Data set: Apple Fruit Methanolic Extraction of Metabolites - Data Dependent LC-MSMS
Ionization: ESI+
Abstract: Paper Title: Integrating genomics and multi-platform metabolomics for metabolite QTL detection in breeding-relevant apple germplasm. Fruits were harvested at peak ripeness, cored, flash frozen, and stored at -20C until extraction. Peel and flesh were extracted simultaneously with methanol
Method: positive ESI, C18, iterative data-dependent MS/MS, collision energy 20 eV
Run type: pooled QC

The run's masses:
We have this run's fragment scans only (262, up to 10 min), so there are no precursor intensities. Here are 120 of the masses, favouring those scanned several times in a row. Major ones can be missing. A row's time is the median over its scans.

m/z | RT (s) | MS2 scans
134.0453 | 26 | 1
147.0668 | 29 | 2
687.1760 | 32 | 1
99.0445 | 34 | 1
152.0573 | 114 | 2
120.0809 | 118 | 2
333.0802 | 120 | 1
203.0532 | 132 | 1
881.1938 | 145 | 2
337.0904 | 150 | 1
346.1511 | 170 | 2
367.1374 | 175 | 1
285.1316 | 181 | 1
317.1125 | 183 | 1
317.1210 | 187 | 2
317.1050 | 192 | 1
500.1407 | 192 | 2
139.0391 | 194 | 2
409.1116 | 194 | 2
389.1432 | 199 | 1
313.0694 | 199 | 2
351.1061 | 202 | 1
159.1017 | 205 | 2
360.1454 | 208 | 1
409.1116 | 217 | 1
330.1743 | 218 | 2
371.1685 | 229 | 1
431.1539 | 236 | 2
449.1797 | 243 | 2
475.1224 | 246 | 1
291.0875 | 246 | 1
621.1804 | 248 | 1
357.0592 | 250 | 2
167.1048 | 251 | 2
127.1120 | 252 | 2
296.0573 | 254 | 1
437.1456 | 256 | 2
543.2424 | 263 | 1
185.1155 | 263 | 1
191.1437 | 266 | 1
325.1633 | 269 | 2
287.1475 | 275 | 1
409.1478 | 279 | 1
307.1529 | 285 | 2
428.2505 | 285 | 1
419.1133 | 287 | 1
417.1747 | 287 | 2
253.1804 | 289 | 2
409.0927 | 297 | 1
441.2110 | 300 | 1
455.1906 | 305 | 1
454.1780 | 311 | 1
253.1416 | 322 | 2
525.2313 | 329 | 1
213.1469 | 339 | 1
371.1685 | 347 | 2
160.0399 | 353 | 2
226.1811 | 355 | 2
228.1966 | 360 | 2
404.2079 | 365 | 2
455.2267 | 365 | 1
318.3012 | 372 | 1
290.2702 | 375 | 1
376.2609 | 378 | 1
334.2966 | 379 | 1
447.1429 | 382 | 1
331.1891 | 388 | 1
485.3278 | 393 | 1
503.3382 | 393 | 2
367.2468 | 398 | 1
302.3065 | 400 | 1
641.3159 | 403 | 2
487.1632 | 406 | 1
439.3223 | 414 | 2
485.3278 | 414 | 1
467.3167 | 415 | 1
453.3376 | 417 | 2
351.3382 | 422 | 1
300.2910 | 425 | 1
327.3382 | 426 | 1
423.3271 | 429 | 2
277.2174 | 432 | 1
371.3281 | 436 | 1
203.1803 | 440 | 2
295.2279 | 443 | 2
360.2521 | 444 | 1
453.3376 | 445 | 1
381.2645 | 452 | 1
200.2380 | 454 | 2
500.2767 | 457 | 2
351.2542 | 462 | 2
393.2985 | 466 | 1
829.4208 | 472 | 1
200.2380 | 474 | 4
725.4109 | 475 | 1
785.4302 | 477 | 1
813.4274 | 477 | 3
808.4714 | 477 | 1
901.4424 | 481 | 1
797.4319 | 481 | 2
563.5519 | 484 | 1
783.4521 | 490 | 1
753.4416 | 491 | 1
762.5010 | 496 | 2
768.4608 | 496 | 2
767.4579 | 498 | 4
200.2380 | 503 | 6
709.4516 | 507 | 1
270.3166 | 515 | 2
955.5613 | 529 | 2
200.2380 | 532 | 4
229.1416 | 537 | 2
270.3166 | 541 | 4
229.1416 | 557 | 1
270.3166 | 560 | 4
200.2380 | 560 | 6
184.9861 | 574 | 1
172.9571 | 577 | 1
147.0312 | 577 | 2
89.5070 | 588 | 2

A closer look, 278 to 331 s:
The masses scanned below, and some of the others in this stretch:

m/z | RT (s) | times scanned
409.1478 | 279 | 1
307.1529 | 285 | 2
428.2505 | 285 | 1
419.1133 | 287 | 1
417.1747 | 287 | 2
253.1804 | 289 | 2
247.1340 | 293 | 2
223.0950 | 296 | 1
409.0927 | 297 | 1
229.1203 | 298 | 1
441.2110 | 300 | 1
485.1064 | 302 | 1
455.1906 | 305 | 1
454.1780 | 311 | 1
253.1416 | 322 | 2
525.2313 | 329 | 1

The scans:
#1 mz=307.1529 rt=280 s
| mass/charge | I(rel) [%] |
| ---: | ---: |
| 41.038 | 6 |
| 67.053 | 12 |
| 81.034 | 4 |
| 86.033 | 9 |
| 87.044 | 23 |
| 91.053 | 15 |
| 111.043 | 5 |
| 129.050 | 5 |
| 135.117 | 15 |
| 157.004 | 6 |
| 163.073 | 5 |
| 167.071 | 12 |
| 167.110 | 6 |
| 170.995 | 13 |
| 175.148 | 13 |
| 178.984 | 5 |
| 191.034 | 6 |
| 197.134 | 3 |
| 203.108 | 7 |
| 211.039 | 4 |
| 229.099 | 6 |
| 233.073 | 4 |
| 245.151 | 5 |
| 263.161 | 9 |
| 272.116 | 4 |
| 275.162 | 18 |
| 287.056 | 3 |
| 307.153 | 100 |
Ion formula probably C15H24NaO5+. Confidence 0.87.
Fragment ions:
41.038 = C3H5+
81.034 = C5H5O+
87.044 = C4H7O2+
91.053 = C7H7+
111.043 = C4H8NaO2+ (loss of C11H16O3)
135.117 = C10H15+ (loss of C5H9NaO5)
163.073 = C8H12NaO2+ (loss of C7H12O3)
167.071 = C9H11O3+ (loss of C6H13NaO2)
175.148 = C13H19+ (loss of C2H5NaO5)
203.108 = C13H15O2+
245.151 = C14H22NaO2+ (loss of CH2O3)
263.161 = C14H24NaO3+ (loss of CO2)
307.153 = C15H24NaO5+ precursor

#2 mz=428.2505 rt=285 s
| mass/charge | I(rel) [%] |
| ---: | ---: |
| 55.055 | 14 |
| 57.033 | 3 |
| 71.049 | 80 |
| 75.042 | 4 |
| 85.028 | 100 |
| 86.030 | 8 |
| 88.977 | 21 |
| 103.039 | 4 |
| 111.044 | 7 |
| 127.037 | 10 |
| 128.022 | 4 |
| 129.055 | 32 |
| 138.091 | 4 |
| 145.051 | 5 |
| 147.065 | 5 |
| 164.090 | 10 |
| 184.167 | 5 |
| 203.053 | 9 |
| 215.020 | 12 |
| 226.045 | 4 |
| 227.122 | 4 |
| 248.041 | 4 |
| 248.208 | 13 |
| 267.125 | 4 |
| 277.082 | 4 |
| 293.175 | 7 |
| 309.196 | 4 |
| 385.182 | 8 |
Ion C18H38NO10+, likely [M+NH4]+ of C18H34O10; structure open. Confidence 0.93. Class: Fatty Acyls.
Fragment ions:
55.055 = C4H7+
71.049 = C4H7O+
85.028 = C4H5O2+
103.039 = C4H7O3+
111.044 = C6H7O2+
129.055 = C6H9O3+
145.051 = C6H9O4+
147.065 = C6H11O4+
215.020 = C8H7O7+
293.175 = C17H25O4+
Possible structures for C18H34O10 [M+NH4]+ (probability):
6% CCCCCCOC1OC(COC2OC(C)C(O)C(O)C2O)C(O)C(O)C1O (in silico)
4% CCCCCCOC1OC(CO)C(O)C(O)C1OC1OC(C)C(O)C(O)C1O
90% none of these

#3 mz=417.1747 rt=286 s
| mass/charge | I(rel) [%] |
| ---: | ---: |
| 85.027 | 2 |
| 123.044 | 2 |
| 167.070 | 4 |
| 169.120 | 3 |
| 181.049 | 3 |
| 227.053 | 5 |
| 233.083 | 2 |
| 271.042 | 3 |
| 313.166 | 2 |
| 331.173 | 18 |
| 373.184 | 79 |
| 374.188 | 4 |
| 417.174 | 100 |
Ion C17H30NaO10+, likely [M+Na]+ of C17H30O10; structure open. Confidence 0.96.
Fragment ions:
167.070 = C9H11O3+
169.120 = C8H18NaO2+
227.053 = C8H12NaO6+ (loss of C9H18O4)
331.173 = C14H28NaO7+ (loss of C3H2O3)
373.184 = C16H30NaO8+ (loss of CO2)
417.174 = C17H30NaO10+ precursor

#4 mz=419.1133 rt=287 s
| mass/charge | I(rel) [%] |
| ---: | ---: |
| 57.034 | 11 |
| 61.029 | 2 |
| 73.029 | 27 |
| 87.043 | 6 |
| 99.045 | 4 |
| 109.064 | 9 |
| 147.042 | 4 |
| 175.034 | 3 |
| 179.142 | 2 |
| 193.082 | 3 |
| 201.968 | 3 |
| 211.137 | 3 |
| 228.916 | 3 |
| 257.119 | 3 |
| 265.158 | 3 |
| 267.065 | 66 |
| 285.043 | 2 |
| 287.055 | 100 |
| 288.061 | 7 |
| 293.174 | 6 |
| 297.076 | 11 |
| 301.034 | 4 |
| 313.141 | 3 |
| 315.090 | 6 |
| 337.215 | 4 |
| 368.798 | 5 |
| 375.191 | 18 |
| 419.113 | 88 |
Low-mass fragments fit 73.029 C3H5O2+, 57.034 C3H5O+. Formula: undetermined. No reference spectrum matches.

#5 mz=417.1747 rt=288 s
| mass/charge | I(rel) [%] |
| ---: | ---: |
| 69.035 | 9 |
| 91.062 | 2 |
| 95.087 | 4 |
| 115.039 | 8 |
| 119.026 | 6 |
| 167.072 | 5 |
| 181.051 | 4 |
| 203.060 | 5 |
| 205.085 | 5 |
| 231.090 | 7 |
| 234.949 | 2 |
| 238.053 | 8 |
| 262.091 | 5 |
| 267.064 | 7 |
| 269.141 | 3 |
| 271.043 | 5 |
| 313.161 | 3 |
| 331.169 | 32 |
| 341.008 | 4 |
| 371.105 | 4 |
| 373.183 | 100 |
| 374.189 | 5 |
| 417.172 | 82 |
Ion C17H30NaO10+, likely [M+Na]+ of C17H30O10; structure open. Confidence 0.91. Class: Fatty Acyls. This scan alone may not settle the call.
Fragment ions:
115.039 = C5H7O3+
205.085 = C10H14NaO3+
271.043 = C9H12NaO8+ (loss of C8H18O2)
373.183 = C16H30NaO8+ (loss of CO2)
417.172 = C17H30NaO10+ precursor

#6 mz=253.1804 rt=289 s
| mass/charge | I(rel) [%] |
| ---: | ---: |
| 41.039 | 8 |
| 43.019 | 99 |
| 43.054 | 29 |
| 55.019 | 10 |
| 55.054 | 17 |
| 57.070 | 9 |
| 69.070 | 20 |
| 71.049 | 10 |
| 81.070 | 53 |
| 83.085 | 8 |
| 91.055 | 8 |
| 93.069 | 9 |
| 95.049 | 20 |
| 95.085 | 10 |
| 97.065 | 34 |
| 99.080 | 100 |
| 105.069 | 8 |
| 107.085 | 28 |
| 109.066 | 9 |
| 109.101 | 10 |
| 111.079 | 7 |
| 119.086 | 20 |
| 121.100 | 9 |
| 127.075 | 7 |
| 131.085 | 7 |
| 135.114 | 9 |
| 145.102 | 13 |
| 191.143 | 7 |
Ion C15H25O3+, likely [M+H]+ of C15H24O3; structure open. Confidence 0.82.
Fragment ions:
41.039 = C3H5+
43.019 = C2H3O+
43.054 = C3H7+
55.019 = C3H3O+ (loss of C12H22O2)
55.054 = C4H7+ (loss of C11H18O3)
57.070 = C4H9+ (loss of C11H16O3)
69.070 = C5H9+ (loss of C10H16O3)
71.049 = C4H7O+ (loss of C11H18O2)
81.070 = C6H9+ (loss of C9H16O3)
83.085 = C6H11+ (loss of C9H14O3)
91.055 = C7H7+ (loss of C8H18O3)
95.049 = C6H7O+ (loss of C9H18O2)
97.065 = C6H9O+ (loss of C9H16O2)
99.080 = C6H11O+ (loss of C9H14O2)
107.085 = C8H11+ (loss of C7H14O3)
109.066 = C7H9O+ (loss of C8H16O2)
109.101 = C8H13+ (loss of C7H12O3)
119.086 = C9H11+ (loss of C6H14O3)
127.075 = C7H11O2+ (loss of C8H14O)
131.085 = C10H11+
191.143 = C13H19O+ (loss of C2H6O2)

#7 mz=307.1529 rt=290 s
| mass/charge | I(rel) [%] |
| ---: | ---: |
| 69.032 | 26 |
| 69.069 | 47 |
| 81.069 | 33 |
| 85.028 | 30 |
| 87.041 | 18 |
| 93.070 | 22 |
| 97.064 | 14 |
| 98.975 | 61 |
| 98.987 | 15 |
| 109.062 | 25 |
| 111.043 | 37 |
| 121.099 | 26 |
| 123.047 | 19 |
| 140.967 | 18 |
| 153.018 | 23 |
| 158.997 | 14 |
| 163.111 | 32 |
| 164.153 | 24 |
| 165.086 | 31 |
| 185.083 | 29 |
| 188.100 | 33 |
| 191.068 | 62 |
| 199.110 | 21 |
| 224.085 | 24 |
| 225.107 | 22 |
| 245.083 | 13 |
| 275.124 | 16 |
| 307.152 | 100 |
Ion formula probably C15H24NaO5+. Confidence 0.82.
Fragment ions:
69.032 = C2H6NaO+
69.069 = C5H9+
81.069 = C6H9+
85.028 = C4H5O2+
93.070 = C7H9+
97.064 = C6H9O+
109.062 = C5H10NaO+ (loss of C10H14O4)
153.018 = C7H5O4+
163.111 = C11H15O+ (loss of C4H9NaO4)
191.068 = C9H12NaO3+ (loss of C6H12O2)
199.110 = C12H16NaO+ (loss of C3H8O4)
275.124 = C14H20NaO4+ (loss of CH4O)
307.152 = C15H24NaO5+ precursor

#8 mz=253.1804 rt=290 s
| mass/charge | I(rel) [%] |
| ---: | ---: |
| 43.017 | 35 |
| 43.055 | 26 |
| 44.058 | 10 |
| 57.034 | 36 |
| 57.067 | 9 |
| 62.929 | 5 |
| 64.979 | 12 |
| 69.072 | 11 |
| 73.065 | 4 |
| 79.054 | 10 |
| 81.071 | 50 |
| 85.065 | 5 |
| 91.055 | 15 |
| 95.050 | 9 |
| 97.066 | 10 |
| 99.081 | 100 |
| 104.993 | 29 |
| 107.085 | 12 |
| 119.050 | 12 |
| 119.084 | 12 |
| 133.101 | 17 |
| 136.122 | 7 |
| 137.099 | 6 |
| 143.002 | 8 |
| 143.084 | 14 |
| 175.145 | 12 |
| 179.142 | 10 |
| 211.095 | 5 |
Ion formula C15H25O3+; adduct and structure open. Confidence 0.92.
Fragment ions:
43.017 = C2H3O+
43.055 = C3H7+
57.034 = C3H5O+ (loss of C12H20O2)
73.065 = C4H9O+ (loss of C11H16O2)
79.054 = C6H7+ (loss of C9H18O3)
85.065 = C5H9O+ (loss of C10H16O2)
91.055 = C7H7+ (loss of C8H18O3)
95.050 = C6H7O+ (loss of C9H18O2)
97.066 = C6H9O+ (loss of C9H16O2)
99.081 = C6H11O+ (loss of C9H14O2)
107.085 = C8H11+ (loss of C7H14O3)
119.050 = C8H7O+
133.101 = C10H13+ (loss of C5H12O3)

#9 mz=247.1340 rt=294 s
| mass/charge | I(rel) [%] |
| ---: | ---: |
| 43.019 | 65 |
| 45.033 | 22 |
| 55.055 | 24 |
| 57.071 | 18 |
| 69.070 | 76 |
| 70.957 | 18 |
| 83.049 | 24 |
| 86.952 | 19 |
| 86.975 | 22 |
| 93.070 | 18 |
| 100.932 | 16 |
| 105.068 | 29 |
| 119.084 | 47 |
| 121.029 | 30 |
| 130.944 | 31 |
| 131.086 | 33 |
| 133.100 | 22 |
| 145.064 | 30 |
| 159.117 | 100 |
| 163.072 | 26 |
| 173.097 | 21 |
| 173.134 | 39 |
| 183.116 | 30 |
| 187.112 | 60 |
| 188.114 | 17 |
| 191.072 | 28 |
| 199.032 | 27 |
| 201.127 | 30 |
Ion formula C15H19O3+; adduct and structure open. Confidence 1.00.
Fragment ions:
43.019 = C2H3O+
45.033 = C2H5O+
55.055 = C4H7+ (loss of C11H12O3)
69.070 = C5H9+ (loss of C10H10O3)
83.049 = C5H7O+ (loss of C10H12O2)
93.070 = C7H9+ (loss of C8H10O3)
121.029 = C7H5O2+ (loss of C8H14O)
131.086 = C10H11+ (loss of C5H8O3)
159.117 = C12H15+ (loss of C3H4O3)
173.097 = C12H13O+ (loss of C3H6O2)
173.134 = C13H17+ (loss of C2H2O3)
183.116 = C14H15+ (loss of CH2O2 + H2O)
187.112 = C13H15O+ (loss of C2H4O2)
201.127 = C14H17O+ (loss of CH2O2)

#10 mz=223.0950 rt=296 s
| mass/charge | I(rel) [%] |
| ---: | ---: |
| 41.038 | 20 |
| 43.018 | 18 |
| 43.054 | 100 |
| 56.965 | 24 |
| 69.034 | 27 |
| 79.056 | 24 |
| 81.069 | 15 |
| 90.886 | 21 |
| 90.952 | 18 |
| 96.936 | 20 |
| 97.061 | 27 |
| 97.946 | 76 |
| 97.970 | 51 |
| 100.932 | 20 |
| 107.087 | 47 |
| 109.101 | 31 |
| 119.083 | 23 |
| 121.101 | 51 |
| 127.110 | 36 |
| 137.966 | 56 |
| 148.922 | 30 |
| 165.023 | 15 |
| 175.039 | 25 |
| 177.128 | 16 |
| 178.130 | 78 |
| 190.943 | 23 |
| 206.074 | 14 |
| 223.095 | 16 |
Low-mass fragments fit 121.101 C9H13+, 109.101 C8H13+, 69.034 C4H5O+, 43.054 C3H7+, 43.018 C2H3O+, 41.038 C3H5+. Formula: undetermined. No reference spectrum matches.

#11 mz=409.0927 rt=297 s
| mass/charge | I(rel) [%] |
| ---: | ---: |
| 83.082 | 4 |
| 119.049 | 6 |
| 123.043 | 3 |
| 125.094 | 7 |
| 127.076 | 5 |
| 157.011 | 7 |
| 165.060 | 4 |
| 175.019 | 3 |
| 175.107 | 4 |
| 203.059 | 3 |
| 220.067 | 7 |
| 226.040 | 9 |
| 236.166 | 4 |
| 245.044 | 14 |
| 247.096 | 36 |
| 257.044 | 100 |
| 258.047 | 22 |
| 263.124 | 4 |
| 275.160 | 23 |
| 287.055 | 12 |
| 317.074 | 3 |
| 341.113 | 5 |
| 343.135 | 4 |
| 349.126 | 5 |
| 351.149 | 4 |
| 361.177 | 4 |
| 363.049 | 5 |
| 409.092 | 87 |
Ion formula probably C22H17O8+. Confidence 0.80.
Fragment ions:
119.049 = C8H7O+
245.044 = C13H9O5+ (loss of C9H8O3)
257.044 = C14H9O5+ (loss of C8H8O3)
287.055 = C15H11O6+ (loss of C7H6O2)
363.049 = C20H11O7+ (loss of C2H6O)
409.092 = C22H17O8+ precursor

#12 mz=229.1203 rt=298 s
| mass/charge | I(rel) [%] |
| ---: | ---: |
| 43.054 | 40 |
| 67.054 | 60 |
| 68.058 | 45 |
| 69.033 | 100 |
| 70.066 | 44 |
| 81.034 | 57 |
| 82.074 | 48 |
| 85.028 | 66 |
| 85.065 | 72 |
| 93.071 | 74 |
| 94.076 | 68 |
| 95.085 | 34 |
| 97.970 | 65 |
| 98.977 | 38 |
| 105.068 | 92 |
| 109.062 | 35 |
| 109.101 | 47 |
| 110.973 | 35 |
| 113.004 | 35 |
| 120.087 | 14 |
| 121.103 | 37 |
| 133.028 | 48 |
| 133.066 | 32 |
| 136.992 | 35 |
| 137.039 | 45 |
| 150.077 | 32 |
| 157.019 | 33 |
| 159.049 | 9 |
Low-mass fragments fit 109.101 C8H13+, 93.071 C7H9+, 85.028 C4H5O2+, 81.034 C5H5O+, 67.054 C5H7+, 43.054 C3H7+. Formula: undetermined. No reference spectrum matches.

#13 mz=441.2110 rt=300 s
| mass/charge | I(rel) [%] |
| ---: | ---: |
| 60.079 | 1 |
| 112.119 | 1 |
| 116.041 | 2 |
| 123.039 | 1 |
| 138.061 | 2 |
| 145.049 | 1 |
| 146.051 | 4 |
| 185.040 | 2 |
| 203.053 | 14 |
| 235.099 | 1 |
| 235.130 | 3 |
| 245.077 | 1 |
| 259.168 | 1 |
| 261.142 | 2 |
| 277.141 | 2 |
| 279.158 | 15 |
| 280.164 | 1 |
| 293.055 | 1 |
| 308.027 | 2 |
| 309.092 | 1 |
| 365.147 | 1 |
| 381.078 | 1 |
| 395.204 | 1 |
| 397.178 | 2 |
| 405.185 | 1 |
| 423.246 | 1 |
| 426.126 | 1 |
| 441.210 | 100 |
Ion C20H34NaO9+, likely [M+Na]+ of C20H34O9; structure open. Confidence 0.75.
Fragment ions:
145.049 = C6H9O4+
203.053 = C6H12NaO6+
235.130 = C12H20NaO3+
259.168 = C15H24NaO2+ (loss of C5H10O7)
277.141 = C14H22NaO4+ (loss of C6H12O5)
279.158 = C14H24NaO4+ (loss of C6H10O5)
395.204 = C19H32NaO7+ (loss of CH2O2)
441.210 = C20H34NaO9+ precursor

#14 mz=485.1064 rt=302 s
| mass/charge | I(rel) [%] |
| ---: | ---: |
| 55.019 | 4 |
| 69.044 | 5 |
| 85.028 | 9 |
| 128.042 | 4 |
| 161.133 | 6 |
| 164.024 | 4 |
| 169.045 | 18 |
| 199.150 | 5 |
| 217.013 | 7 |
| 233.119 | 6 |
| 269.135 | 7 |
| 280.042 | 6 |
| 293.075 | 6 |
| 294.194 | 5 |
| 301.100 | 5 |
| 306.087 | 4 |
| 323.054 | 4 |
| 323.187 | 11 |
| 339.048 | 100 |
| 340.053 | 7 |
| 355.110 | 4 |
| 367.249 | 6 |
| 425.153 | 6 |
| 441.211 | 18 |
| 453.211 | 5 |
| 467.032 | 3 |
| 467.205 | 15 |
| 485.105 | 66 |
Ion C22H22NaO11+, likely [M+Na]+ of C22H22O11; structure open. Confidence 0.78.
Fragment ions:
85.028 = C4H5O2+
161.133 = C12H17+
323.054 = C16H12NaO6+ (loss of C6H10O5)
339.048 = C16H12NaO7+ (loss of C6H10O4)
485.105 = C22H22NaO11+ precursor

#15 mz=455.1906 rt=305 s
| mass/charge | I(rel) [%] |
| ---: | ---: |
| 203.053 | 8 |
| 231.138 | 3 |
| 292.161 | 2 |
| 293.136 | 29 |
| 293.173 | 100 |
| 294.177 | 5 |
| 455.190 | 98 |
Ion C20H32NaO10+, likely [M+Na]+ of C20H32O10; structure open. Confidence 0.97.
Fragment ions:
203.053 = C6H12NaO6+
293.136 = C14H22NaO5+ (loss of C6H10O5)
293.173 = C15H26NaO4+ (loss of C5H6O6)
455.190 = C20H32NaO10+ precursor
Possible structures for C20H32O10 [M+Na]+ (probability):
13% COC1=C(OC)C(O)C(CC=C(C)COC2OC(CO)C(O)C(O)C2O)C(C)C1=O
87% none of these

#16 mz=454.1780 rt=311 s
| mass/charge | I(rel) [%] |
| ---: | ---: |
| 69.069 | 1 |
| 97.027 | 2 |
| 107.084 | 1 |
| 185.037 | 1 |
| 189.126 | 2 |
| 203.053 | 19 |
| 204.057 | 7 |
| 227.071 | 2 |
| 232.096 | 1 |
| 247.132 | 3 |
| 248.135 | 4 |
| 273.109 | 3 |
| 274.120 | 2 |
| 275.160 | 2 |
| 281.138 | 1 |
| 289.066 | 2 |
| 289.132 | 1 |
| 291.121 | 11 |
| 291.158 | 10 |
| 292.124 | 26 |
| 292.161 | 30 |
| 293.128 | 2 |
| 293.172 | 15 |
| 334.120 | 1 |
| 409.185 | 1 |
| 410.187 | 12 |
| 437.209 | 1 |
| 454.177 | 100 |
Mass differences fit CO2 to 410.187, C6H10O5 to 292.124. Formula: undetermined. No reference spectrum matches.

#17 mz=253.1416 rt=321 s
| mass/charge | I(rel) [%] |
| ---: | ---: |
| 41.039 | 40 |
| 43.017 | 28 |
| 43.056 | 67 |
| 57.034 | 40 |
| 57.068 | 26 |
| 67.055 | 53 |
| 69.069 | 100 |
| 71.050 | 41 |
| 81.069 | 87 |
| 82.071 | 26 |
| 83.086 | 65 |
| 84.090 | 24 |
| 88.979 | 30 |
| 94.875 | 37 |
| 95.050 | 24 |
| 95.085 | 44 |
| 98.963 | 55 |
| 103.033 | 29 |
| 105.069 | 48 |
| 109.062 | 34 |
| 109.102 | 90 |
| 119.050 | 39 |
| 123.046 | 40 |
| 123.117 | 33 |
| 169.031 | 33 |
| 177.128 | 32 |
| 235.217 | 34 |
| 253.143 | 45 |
Low-mass fragments fit 123.117 C9H15+, 109.102 C8H13+, 83.086 C6H11+, 81.069 C6H9+, 71.050 C4H7O+, 69.069 C5H9+, 67.055 C5H7+, 57.034 C3H5O+, 43.017 C2H3O+, 41.039 C3H5+. Formula: undetermined. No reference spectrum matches.

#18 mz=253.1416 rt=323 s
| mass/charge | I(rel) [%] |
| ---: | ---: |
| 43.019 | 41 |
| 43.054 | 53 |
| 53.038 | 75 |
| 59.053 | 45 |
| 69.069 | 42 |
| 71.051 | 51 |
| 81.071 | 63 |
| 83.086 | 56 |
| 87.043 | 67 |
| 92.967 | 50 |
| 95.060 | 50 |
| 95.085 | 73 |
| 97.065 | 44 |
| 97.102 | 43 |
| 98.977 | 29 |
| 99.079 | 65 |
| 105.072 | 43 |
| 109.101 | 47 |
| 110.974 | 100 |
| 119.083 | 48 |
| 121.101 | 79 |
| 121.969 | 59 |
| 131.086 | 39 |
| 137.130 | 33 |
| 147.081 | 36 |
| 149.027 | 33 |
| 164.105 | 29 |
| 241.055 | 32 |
Ion formula probably C12H22NaO4+. The call may need more than this one scan. Confidence 0.53.
Fragment ions:
43.054 = C3H7+
53.038 = C4H5+
69.069 = C5H9+ (loss of C7H13NaO4)
81.071 = C6H9+ (loss of C6H13NaO4)
83.086 = C6H11+ (loss of C6H11NaO4)
87.043 = C4H7O2+ (loss of C8H15NaO2)
95.085 = C7H11+ (loss of C5H11NaO4)
97.065 = C6H9O+ (loss of C6H13NaO3)
97.102 = C7H13+ (loss of C5H9NaO4)
109.101 = C8H13+ (loss of C4H9NaO4)
121.101 = C9H13+
131.086 = C10H11+
147.081 = C10H11O+

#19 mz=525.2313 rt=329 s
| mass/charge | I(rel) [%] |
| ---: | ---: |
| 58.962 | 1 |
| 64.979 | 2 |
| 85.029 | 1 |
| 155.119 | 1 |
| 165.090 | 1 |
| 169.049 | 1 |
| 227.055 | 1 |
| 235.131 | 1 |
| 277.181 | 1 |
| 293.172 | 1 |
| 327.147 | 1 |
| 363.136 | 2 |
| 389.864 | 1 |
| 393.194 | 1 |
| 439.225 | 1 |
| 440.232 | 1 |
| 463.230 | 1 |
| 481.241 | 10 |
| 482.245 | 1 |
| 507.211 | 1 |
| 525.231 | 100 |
Mass differences fit CO2 to 481.241. Low-mass fragments fit 85.029 C4H5O2+. Formula: undetermined. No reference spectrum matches.

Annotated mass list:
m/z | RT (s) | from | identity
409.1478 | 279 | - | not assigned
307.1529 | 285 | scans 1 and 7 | tentatively C15H24NaO5+
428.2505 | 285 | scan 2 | probably C18H34O10 [M+NH4]+
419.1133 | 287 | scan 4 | not assigned
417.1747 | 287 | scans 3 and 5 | probably C17H30O10 [M+Na]+
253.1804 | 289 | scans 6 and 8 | probably C15H24O3 [M+H]+
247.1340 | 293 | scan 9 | C15H19O3+
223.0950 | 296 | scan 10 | not assigned
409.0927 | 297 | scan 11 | tentatively C22H17O8+
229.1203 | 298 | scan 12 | not assigned
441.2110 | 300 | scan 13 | probably C20H34O9 [M+Na]+
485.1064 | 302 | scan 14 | probably C22H22O11 [M+Na]+
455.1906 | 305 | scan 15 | probably C20H32O10 [M+Na]+
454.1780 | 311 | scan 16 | not assigned
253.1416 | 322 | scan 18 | tentatively C12H22NaO4+
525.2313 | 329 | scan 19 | not assigned